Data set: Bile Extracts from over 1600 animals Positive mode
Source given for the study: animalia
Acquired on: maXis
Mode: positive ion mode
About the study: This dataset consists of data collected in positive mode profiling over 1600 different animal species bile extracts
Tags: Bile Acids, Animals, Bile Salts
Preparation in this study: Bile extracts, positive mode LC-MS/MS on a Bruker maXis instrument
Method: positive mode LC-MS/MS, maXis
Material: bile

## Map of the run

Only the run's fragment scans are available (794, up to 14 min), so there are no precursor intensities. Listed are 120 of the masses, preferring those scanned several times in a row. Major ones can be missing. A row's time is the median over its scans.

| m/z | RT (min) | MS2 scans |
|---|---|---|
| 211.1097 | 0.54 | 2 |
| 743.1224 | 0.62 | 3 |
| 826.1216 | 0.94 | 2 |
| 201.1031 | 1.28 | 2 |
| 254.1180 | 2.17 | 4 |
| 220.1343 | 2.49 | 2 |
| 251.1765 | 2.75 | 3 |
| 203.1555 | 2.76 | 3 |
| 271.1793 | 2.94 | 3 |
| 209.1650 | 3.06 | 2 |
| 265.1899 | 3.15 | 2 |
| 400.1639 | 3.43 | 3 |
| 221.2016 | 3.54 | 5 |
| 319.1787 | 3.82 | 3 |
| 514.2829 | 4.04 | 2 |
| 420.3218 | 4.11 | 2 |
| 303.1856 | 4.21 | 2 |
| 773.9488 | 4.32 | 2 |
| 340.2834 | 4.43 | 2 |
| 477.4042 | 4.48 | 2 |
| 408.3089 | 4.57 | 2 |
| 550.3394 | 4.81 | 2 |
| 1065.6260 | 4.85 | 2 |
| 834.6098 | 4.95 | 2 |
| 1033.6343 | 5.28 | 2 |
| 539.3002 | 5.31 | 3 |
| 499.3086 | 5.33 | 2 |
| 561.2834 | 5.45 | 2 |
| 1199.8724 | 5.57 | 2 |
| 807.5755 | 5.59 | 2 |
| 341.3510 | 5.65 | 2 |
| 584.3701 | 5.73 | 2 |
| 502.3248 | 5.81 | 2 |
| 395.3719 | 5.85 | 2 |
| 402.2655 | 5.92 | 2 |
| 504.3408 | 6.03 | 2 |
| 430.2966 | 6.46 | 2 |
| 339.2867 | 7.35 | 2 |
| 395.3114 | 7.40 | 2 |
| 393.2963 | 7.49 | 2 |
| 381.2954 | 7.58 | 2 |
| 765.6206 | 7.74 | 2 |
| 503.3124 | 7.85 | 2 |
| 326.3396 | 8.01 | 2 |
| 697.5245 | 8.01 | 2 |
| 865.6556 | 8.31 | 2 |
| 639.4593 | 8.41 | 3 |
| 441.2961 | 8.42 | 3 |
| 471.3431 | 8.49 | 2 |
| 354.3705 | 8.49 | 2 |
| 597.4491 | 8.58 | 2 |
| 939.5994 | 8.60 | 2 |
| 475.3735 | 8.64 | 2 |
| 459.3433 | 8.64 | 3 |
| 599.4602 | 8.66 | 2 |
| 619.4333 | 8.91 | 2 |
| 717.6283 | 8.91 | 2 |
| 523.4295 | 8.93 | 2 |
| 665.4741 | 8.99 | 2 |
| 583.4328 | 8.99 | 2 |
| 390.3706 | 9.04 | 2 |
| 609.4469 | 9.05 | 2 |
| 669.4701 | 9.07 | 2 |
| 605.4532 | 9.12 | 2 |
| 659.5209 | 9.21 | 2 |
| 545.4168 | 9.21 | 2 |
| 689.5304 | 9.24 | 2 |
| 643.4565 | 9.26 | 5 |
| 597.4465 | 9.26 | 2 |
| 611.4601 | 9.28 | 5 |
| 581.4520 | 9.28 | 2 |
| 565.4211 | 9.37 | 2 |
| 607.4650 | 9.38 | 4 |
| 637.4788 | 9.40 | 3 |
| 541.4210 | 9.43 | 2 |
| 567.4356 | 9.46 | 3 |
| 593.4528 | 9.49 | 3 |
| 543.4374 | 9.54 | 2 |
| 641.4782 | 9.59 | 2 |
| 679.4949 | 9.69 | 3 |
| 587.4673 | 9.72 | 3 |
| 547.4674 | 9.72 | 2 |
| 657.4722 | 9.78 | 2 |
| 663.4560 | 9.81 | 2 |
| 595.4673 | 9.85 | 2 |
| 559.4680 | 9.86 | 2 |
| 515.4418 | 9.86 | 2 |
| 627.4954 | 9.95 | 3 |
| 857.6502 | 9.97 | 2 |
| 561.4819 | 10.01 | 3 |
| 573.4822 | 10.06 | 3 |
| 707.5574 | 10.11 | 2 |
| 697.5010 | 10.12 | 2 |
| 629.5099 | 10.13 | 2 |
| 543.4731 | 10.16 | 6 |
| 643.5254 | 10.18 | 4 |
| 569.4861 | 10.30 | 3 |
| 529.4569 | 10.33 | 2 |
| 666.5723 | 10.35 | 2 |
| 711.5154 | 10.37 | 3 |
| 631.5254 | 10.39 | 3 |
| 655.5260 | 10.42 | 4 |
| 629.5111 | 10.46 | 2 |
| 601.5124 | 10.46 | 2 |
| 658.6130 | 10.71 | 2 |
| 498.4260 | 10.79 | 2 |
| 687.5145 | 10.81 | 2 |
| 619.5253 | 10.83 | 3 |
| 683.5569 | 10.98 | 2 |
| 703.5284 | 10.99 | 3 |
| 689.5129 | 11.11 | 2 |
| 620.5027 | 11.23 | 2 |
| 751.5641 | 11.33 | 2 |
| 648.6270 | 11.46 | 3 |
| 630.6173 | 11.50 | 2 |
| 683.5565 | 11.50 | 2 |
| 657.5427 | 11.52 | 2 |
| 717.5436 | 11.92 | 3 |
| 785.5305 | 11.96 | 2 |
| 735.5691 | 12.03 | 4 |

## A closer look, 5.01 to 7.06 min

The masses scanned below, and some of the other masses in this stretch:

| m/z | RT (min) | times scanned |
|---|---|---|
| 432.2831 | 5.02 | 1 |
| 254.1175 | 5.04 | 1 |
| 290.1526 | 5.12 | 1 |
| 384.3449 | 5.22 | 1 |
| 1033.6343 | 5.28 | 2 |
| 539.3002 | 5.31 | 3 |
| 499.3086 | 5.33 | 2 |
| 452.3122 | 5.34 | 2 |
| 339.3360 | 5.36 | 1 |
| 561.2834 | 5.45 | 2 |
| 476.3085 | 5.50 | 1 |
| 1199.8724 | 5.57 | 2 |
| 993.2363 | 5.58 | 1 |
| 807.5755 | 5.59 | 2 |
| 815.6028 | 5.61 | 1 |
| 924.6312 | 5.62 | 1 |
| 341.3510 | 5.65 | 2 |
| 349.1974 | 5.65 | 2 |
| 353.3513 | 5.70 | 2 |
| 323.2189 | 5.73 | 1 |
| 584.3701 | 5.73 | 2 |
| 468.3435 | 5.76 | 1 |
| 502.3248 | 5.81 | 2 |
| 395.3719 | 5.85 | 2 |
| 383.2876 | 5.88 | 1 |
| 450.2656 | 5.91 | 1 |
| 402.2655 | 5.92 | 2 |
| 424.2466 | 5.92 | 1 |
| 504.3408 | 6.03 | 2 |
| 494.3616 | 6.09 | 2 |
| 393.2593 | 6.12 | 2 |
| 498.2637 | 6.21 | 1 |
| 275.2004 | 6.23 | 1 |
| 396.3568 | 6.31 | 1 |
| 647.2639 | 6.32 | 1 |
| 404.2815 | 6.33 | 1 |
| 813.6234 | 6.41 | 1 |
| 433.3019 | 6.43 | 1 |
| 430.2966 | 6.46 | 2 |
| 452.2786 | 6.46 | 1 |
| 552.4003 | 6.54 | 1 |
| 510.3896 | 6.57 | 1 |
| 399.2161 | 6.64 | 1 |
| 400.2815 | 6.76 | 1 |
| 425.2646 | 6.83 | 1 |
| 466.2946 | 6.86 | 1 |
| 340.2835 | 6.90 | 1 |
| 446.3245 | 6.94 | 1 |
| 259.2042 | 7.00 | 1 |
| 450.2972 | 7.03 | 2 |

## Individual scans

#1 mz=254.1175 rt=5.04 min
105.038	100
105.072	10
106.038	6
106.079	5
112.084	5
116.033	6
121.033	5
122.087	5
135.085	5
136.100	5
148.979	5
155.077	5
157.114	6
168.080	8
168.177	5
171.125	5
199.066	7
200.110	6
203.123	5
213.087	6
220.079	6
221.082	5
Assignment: Tentative composition C16H16NO2+. A better scan would help confirm this. Much of the strong signal is not assigned to this ion.

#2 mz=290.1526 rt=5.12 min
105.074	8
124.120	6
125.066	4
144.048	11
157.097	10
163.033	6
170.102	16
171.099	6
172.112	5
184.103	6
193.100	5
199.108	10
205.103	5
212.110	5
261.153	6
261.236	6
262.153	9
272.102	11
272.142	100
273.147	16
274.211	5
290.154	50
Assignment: Tentative formulas, best first: C12H24N3O3S+, score 0.69. The first would be C12H23N3O3S as [M+H]+. Under C12H24N3O3S+: peaks explained: 272.142 C12H22N3O2S+, 212.110 C11H18NOS+, 205.103 C8H17N2O2S+, 199.108 C9H15N2O3+, 193.100 C7H17N2O2S+, 170.102 C9H16NS+, 157.097 C7H13N2O2+, 144.048 C6H10NOS+, 105.074 C5H13S+. Mass differences fit H2O to 272.142.

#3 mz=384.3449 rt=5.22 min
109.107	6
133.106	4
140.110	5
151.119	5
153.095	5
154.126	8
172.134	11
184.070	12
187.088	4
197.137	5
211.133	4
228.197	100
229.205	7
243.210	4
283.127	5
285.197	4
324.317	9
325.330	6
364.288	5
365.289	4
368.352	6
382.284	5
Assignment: Tentative composition C23H46NO3+.
Fragment ions:
- 172.134 C9H18NO2+
- 211.133 C12H19O3+
- 228.197 C13H26NO2+

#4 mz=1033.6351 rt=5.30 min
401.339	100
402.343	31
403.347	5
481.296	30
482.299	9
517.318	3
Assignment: Tentative composition C54H97O14S2+. Likely class: Steroids and steroid derivatives.
Fragment ions:
- 401.339 C27H45O2+

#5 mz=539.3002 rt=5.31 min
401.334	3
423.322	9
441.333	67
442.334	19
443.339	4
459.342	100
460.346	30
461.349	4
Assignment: Likely formula C27H48O7S ([M+Na]+, ion C27H48NaO7S+). Likely class: Steroids and steroid derivatives.
Fragment ions:
- 441.333 C27H46NaO3+ loss of H2O4S
- 459.342 C27H48NaO4+ loss of SO3

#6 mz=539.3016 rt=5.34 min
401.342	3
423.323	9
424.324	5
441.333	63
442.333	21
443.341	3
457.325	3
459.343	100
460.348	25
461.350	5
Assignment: Likely formula C27H48O7S ([M+Na]+, ion C27H48NaO7S+). Likely class: Steroids and steroid derivatives.
Fragment ions:
- 441.333 C27H46NaO3+ loss of H2O4S
- 459.343 C27H48NaO4+ loss of SO3

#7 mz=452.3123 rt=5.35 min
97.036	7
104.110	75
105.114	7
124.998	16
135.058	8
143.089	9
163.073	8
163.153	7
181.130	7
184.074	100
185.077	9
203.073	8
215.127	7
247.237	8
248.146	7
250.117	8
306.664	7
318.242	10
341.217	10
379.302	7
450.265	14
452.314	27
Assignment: Tentative composition C22H47NO6P+.

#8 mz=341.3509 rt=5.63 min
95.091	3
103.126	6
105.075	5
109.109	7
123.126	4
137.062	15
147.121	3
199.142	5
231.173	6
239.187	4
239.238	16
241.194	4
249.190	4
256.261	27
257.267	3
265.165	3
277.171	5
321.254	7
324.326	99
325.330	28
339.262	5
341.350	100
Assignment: Tentative composition C21H45N2O+. A better scan would help confirm this.
Fragment ions:
- 239.238 C16H31O+
- 256.261 C16H34NO+ loss of C5H11N
- 324.326 C21H42NO+ loss of NH3
- 341.350 precursor

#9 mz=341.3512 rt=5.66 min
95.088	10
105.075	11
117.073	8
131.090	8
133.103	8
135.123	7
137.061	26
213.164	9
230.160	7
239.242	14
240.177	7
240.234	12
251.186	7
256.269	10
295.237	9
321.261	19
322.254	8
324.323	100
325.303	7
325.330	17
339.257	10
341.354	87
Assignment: Likely formula C21H44N2O ([M+H]+, ion C21H45N2O+).

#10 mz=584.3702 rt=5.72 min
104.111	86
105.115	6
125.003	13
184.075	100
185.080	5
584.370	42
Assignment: Tentatively the lipid LPC 23:5 (C31H54NO7P, [M+H]+).

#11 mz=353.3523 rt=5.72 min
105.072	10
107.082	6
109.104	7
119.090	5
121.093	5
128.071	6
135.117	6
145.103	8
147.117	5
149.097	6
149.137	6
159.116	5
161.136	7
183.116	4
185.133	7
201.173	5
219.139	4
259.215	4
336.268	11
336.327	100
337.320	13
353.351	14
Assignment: Likely formula C22H44N2O ([M+H]+, ion C22H45N2O+).
Fragment ions:
- 135.117 C10H15+
- 147.117 C11H15+
- 149.097 C10H13O+
- 159.116 C12H15+
- 336.327 C22H42NO+ loss of NH3
- 337.320 C21H41N2O+ loss of CH4
- 353.351 precursor

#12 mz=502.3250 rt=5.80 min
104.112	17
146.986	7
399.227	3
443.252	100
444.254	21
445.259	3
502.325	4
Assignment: Likely formula C24H50NO6P ([M+Na]+, ion C24H50NNaO6P+). Likely class: Glycerophospholipids.
Fragment ions:
- 146.986 C4H4O4P+
- 443.252 C21H41NaO6P+ loss of C3H9N
- 502.325 precursor

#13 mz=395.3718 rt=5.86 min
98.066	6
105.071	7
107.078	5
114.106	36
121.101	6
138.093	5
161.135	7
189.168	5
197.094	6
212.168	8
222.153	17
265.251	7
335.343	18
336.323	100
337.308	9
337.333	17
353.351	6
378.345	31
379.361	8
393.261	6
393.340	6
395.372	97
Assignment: Likely formula C23H46N4O ([M+H]+, ion C23H47N4O+). Likely class: Fatty Acyls.
Fragment ions:
- 105.071 C8H9+
- 121.101 C9H13+
- 138.093 C8H12NO+
- 265.251 C18H33O+
- 335.343 C22H43N2+ loss of CH4N2O
- 337.333 C20H41N4+ loss of C3H6O
- 353.351 C22H45N2O+ loss of CH2N2
- 395.372 precursor

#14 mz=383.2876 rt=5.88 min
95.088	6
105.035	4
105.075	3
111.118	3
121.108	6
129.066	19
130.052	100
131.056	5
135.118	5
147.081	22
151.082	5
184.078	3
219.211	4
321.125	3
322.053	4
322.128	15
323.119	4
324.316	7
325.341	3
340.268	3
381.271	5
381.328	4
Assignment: Probably FA 16:1 amide of glutamine, C21H38N2O4, as [M+H]+.
Fragment ions:
- 95.088 C7H11+
- 105.035 C7H5O+
- 129.066 C5H9N2O2+
- 135.118 C10H15+
- 147.081 C10H11O+
- 219.211 C16H27+

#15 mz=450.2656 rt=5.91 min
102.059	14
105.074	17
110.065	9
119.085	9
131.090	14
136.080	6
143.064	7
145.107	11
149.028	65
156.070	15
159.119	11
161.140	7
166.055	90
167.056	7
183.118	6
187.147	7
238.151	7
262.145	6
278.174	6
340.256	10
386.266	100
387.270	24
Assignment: Likely formula C25H39NO4S ([M+H]+, ion C25H40NO4S+). Likely class: Carboxylic acids and derivatives.
Fragment ions:
- 105.074 C5H13S+
- 119.085 C9H11+
- 131.090 C7H15S+
- 136.080 C5H14NOS+
- 149.028 C5H9O3S+
- 159.119 C9H19S+
- 166.055 C5H12NO3S+
- 183.118 C14H15+
- 187.147 C14H19+
- 262.145 C15H20NO3+
- 278.174 C16H24NO3+

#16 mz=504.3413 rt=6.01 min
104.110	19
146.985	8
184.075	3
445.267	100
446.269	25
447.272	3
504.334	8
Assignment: Tentatively the lipid LPC O-16:0 (C24H52NO6P, [M+Na]+).
Fragment ions:
- 146.985 C4H4O4P+
- 445.267 C21H43NaO6P+ loss of C3H9N

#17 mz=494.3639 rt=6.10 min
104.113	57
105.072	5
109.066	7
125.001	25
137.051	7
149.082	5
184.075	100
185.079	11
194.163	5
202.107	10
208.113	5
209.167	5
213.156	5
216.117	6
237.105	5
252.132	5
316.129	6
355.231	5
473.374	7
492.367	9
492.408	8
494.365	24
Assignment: Composition C25H53NO6P+; not identified further. A better scan would help confirm this.

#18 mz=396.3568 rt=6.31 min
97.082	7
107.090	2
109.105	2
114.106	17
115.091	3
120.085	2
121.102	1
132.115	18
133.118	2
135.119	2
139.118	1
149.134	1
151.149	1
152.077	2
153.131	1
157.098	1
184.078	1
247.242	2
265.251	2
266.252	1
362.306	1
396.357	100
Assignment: Low-mass fragments fit 151.149 C11H19+, 149.134 C11H17+, 135.119 C10H15+, 132.115 C5H14N3O+.

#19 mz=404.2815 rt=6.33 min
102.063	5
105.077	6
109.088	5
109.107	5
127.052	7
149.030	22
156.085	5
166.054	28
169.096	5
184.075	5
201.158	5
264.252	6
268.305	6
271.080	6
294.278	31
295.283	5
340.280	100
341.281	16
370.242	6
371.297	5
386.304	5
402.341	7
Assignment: Composition C21H42NO4S+; not identified further. A better scan would help confirm this.

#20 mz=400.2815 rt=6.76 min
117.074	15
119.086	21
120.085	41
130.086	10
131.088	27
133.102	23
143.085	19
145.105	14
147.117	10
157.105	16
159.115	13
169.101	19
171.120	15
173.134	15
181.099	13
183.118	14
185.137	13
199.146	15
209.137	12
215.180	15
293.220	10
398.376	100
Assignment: Composition C25H38NO3+; not identified further. Much of the strong signal is not assigned to this ion.

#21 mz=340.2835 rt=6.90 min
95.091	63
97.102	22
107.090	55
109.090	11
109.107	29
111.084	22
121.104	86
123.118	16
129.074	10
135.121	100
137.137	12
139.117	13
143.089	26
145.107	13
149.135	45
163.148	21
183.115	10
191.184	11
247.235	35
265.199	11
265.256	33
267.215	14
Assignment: Composition C20H38NO3+; not identified further. Much of the strong signal is not assigned to this ion.

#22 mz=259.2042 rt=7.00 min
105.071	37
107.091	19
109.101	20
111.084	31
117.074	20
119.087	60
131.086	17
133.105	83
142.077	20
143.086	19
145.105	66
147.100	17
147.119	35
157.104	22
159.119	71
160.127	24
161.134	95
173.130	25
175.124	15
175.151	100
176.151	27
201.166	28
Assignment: Tentative composition C18H27O+. This ion alone may not settle the call. Much of the strong signal is not assigned to this ion.

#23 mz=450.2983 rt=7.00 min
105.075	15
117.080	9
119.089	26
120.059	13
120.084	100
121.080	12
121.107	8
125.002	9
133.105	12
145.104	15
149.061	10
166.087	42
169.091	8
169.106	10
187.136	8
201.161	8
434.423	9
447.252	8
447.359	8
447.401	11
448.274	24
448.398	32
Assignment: Tentative composition C29H40NO3+. Much of the strong signal is not assigned to this ion.

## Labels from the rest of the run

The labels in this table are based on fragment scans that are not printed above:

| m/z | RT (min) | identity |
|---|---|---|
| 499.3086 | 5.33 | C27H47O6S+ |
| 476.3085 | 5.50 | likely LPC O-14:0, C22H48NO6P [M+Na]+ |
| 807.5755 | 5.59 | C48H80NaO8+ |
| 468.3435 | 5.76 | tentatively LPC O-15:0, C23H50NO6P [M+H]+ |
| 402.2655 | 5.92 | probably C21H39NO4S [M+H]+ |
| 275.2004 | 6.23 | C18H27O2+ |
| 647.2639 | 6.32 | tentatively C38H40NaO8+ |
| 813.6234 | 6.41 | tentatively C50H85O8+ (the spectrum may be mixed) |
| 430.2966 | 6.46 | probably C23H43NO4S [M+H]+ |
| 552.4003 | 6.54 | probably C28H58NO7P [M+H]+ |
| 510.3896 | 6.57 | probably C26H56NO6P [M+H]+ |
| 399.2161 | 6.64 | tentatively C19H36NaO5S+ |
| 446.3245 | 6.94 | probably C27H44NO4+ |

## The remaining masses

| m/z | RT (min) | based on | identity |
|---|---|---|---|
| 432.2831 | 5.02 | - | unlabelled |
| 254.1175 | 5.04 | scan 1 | tentatively C16H16NO2+ (the spectrum may be mixed) |
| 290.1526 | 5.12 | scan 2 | unlabelled |
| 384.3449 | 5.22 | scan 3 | tentatively C23H46NO3+ |
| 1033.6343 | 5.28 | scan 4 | tentatively C54H97O14S2+ |
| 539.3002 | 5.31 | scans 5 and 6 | probably C27H48O7S [M+Na]+ |
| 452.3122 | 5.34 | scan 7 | tentatively C22H47NO6P+ |
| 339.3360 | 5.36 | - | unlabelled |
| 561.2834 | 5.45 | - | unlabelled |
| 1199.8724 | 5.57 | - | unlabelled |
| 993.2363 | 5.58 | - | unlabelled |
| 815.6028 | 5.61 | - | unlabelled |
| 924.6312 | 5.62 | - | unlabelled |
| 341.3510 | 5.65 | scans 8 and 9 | probably C21H44N2O [M+H]+ |
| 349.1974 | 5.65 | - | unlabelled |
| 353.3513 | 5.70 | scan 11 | probably C22H44N2O [M+H]+ |
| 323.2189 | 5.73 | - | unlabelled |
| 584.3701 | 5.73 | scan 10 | tentatively LPC 23:5, C31H54NO7P [M+H]+ |
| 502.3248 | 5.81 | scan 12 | probably C24H50NO6P [M+Na]+ |
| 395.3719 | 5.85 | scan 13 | probably C23H46N4O [M+H]+ |
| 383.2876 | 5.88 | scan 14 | likely FA 16:1 amide of glutamine, C21H38N2O4 [M+H]+ |
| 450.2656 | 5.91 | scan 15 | probably C25H39NO4S [M+H]+ |
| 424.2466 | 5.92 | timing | probably [M+Na]+ of the molecule that gives 402.2655 (C21H39NO4S) |
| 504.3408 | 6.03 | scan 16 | tentatively LPC O-16:0, C24H52NO6P [M+Na]+ |
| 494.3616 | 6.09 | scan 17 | probably C25H53NO6P+ |
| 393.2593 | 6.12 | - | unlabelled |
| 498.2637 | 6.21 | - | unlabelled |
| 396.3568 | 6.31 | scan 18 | unlabelled |
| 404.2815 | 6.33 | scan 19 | probably C21H42NO4S+ |
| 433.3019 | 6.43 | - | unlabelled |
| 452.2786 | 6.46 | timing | probably [M+Na]+ of the molecule that gives 430.2966 (C23H43NO4S) |
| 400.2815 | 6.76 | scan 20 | probably C25H38NO3+ (the spectrum may be mixed) |
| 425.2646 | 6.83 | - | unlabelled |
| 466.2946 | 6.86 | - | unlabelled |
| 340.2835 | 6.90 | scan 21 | probably C20H38NO3+ (the spectrum may be mixed) |
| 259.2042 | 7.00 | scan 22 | tentatively C18H27O+ (the spectrum may be mixed) |
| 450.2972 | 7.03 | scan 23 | tentatively C29H40NO3+ (the spectrum may be mixed) |

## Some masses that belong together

- At 5.92 min, 2 masses probably come from one molecule, C21H39NO4S: 402.2655 [M+H]+ and 424.2466 [M+Na]+.
- At 6.46 min, 2 masses probably come from one molecule, C23H43NO4S: 430.2966 [M+H]+ and 452.2786 [M+Na]+.